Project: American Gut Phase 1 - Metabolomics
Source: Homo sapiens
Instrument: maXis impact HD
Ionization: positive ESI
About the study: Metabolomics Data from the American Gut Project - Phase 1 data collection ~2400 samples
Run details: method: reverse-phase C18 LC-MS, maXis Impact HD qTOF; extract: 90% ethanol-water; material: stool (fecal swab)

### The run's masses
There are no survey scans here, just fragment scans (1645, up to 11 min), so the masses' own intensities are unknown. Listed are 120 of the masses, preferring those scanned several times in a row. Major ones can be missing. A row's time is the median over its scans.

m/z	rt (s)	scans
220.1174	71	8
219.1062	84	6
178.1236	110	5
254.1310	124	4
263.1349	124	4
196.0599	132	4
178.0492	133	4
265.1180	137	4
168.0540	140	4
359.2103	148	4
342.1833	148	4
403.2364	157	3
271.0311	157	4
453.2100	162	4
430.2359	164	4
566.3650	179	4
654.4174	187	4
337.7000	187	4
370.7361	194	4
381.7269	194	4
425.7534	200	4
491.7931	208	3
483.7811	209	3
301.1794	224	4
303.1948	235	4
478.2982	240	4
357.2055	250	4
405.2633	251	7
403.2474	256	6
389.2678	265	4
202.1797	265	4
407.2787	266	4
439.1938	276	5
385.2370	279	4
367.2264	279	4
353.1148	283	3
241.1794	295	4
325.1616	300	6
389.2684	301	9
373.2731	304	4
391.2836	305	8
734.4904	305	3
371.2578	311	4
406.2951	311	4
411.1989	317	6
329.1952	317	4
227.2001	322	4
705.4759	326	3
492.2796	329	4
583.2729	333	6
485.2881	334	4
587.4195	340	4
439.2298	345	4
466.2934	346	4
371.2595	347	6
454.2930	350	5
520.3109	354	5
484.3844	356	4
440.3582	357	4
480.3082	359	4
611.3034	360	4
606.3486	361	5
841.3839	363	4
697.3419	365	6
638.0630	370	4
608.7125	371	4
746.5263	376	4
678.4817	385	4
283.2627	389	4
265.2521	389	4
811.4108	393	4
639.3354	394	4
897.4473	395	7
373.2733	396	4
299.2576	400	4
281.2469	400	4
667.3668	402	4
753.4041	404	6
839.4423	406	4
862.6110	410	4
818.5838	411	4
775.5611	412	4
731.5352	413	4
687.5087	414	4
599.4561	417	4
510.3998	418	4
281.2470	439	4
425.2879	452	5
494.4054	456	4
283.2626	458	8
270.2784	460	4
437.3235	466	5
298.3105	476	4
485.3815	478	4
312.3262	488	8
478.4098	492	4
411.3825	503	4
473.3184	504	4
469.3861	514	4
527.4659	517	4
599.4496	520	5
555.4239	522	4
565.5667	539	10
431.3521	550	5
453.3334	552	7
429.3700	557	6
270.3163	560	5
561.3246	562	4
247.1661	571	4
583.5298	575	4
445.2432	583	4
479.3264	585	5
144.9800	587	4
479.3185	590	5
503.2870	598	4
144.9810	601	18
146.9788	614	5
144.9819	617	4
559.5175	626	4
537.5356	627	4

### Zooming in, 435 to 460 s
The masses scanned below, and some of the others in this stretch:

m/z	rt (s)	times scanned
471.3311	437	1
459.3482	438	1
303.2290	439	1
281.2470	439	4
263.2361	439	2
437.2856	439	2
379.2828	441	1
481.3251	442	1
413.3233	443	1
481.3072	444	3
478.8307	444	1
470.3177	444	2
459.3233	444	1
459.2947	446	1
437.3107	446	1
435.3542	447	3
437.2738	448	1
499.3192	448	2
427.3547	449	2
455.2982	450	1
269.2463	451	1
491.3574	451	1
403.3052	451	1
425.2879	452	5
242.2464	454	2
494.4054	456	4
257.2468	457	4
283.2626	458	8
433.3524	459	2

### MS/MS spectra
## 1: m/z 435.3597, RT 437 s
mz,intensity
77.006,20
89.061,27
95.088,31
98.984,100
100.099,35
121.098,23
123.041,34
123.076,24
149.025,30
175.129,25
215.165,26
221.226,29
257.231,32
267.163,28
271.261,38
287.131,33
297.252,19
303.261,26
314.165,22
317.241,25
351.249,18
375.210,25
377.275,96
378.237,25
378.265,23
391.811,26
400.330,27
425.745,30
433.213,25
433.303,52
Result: Ion formula probably C24H52O4P+. This scan alone may not settle the call. Much of the strong signal is not assigned to this ion.

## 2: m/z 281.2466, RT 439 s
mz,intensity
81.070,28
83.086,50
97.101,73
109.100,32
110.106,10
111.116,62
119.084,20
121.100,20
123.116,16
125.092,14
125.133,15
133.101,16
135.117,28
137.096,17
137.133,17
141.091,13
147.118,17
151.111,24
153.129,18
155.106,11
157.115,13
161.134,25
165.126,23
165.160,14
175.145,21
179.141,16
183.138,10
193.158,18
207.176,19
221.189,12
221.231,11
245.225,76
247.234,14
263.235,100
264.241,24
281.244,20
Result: Likely formula C18H32O2 ([M+H]+, ion C18H33O2+). Likely class: Fatty Acyls.
Annotated peaks: 81.070 = C6H9+; 83.086 = C6H11+; 97.101 = C7H13+; 111.116 = C8H15+; 121.100 = C9H13+; 123.116 = C9H15+; 125.133 = C9H17+; 133.101 = C10H13+; 135.117 = C10H15+; 137.096 = C9H13O+; 141.091 = C8H13O2+; 151.111 = C10H15O+; 155.106 = C9H15O2+; 165.126 = C11H17O+; 183.138 = C11H19O2+ loss of C7H14; 193.158 = C13H21O+ loss of C5H12O; 221.189 = C15H25O+ loss of C3H8O; 245.225 = C18H29+ loss of 2 H2O; 263.235 = C18H31O+ loss of H2O; 281.244 = C18H33O2+ precursor

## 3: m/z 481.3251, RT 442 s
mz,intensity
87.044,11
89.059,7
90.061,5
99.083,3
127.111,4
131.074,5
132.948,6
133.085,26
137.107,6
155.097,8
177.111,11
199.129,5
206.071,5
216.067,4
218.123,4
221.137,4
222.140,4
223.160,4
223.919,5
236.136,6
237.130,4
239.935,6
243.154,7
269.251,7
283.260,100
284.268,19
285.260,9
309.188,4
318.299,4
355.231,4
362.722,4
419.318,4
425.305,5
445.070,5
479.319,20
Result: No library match. No confident formula. Low-mass fragments fit 89.059 C4H9O2+, 87.044 C4H7O2+.

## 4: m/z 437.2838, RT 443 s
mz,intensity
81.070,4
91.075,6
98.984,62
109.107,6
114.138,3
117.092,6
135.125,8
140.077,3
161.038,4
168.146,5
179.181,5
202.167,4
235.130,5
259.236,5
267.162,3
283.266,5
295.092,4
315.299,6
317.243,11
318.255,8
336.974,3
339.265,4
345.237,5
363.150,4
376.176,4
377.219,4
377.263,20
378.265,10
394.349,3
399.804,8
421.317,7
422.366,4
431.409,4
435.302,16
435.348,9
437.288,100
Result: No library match. No confident formula. Neutral losses: C2H4O2 to 377.263. Low-mass fragments fit 91.075 C4H11O2+, 81.070 C6H9+.

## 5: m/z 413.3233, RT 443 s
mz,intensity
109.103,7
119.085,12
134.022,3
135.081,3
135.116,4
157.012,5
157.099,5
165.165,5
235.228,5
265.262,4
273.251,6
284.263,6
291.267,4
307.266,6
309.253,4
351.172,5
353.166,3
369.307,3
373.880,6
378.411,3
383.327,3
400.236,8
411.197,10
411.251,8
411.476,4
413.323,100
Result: Composition C22H46NaO5+; not identified further. This ion alone may not settle the call.

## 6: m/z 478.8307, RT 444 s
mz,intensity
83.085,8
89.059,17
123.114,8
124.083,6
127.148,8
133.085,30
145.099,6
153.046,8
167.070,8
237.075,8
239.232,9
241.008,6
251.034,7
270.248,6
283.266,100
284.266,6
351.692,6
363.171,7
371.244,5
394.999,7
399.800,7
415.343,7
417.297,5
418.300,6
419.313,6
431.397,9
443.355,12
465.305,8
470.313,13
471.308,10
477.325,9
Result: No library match. No confident formula. Low-mass fragments fit 167.070 C9H11O3+, 133.085 C6H13O3+, 127.148 C9H19+, 89.059 C4H9O2+, 83.085 C6H11+.

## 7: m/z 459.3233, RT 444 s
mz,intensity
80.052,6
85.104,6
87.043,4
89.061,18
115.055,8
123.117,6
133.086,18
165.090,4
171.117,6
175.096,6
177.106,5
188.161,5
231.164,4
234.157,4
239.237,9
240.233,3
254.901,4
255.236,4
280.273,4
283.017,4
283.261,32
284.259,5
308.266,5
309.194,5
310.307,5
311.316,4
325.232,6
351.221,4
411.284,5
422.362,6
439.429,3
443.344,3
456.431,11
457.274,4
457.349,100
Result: Ion formula probably C30H44NaO2+. This ion alone may not settle the call. Much of the strong signal is not assigned to this ion.

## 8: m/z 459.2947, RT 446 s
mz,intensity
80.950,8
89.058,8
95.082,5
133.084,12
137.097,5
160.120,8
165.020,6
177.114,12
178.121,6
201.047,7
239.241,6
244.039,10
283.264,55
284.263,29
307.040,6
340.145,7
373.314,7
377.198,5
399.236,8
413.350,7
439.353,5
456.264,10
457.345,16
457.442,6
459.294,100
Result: Ion formula probably C24H43O8+. This scan alone may not settle the call.

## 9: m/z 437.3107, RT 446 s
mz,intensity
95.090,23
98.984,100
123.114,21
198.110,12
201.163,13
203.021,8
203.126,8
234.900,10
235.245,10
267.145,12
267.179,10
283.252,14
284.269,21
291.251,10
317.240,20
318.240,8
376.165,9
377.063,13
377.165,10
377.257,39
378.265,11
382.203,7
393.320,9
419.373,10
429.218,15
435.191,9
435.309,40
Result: Ion formula probably C22H45O8+. This scan alone may not settle the call.

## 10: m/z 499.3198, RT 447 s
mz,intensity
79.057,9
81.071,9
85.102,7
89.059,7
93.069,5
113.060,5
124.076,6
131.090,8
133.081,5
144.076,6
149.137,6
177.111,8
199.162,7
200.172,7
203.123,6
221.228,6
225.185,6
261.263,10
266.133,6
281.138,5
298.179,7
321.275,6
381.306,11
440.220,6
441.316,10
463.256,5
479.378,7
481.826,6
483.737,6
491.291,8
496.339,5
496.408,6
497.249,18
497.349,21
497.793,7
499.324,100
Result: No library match. No confident formula. Low-mass fragments fit 144.076 C5H10N3O2+, 113.060 C6H9O2+, 89.059 C4H9O2+.

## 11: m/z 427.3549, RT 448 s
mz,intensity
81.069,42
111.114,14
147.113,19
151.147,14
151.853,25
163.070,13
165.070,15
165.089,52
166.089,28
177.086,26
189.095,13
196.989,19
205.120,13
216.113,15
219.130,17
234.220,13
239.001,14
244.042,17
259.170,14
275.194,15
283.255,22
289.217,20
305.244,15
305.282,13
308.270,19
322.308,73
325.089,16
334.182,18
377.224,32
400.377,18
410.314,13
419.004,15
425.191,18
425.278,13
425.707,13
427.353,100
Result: Composition C29H47O2+; not identified further. This scan alone may not settle the call.

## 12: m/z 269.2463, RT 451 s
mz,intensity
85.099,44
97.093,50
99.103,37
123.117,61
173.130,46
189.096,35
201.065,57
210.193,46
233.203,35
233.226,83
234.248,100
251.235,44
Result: Composition C17H33O2+; not identified further. This scan alone may not settle the call. Much of the strong signal is not assigned to this ion.

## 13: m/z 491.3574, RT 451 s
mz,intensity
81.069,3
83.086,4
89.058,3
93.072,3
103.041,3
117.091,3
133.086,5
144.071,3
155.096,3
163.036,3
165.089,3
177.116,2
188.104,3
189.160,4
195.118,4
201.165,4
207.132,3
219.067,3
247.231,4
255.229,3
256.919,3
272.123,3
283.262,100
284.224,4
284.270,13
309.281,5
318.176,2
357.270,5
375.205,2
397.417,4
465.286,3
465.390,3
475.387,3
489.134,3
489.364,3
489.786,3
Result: Tentatively CCCCCCCCCCCCCCCC(=O)OCCOCCOCCOCCOCC(=O)O or a related isomer (C26H50O8, [M+H]+). This scan alone may not settle the call.
Annotated peaks: 133.086 = C6H13O3+; 283.262 = C18H35O2+

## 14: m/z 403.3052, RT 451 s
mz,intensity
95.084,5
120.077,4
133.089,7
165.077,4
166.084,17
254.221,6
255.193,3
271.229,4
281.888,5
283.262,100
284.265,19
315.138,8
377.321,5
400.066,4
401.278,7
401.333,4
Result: Tentatively 2-[2-(2-hexadecanoyloxyethoxy)ethoxy]acetic acid, CCCCCCCCCCCCCCCC(=O)OCCOCCOCC(=O)O or a related isomer (C22H42O6, [M+H]+).
Annotated peaks: 283.262 = C18H35O2+

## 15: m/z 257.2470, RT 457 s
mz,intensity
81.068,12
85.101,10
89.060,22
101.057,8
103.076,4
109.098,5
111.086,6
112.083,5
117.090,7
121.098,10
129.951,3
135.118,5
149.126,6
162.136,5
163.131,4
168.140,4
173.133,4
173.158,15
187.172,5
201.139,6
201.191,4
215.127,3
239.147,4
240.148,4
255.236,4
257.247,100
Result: Likely formula C16H32O2 ([M+H]+, ion C16H33O2+).

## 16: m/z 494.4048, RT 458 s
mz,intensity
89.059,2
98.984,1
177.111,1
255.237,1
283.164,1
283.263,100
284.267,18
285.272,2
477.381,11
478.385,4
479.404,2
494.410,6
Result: Composition C26H56NO7+; not identified further. Much of the strong signal is not assigned to this ion.

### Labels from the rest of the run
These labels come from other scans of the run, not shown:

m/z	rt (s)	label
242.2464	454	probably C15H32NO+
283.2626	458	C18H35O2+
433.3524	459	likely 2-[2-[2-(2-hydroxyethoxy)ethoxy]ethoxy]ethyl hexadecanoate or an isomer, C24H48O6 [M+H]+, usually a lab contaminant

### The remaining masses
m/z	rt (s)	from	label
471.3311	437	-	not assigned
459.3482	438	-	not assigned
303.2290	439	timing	probably [M+Na]+ of the molecule that gives 281.2470 (C18H32O2)
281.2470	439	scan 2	probably C18H32O2 [M+H]+
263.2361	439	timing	probably [M+H-H2O]+ of the molecule that gives 281.2470 (C18H32O2)
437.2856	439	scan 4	not assigned
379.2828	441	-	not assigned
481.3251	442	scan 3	not assigned
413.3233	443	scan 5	probably C22H46NaO5+
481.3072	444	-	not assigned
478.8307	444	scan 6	not assigned
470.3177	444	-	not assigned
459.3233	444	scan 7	tentatively C30H44NaO2+ (the spectrum may be mixed)
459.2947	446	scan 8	tentatively C24H43O8+
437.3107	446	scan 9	tentatively C22H45O8+
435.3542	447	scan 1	tentatively C24H52O4P+ (the spectrum may be mixed)
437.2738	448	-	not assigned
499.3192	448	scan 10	not assigned
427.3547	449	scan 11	probably C29H47O2+
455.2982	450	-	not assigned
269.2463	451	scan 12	probably C17H33O2+ (the spectrum may be mixed)
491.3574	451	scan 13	tentatively CCCCCCCCCCCCCCCC(=O)OCCOCCOCCOCCOCC(=O)O or an isomer, C26H50O8 [M+H]+, usually a lab contaminant
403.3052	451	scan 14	tentatively 2-[2-(2-hexadecanoyloxyethoxy)ethoxy]acetic acid or an isomer, C22H42O6 [M+H]+, usually a lab contaminant
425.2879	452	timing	probably [M+Na]+ of the molecule that gives 403.3052 (C22H42O6), usually a lab contaminant
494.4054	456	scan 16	probably C26H56NO7+ (the spectrum may be mixed)
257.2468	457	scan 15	probably C16H32O2 [M+H]+

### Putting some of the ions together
- At 439 s, 3 masses probably come from one molecule, C18H32O2: 281.2470 [M+H]+, 303.2290 [M+Na]+ and 263.2361 [M+H-H2O]+.
- At 451 s, 2 masses probably come from one molecule, tentatively 2-[2-(2-hexadecanoyloxyethoxy)ethoxy]acetic acid or an isomer (C22H42O6), usually a lab contaminant: 403.3052 [M+H]+ and 425.2879 [M+Na]+.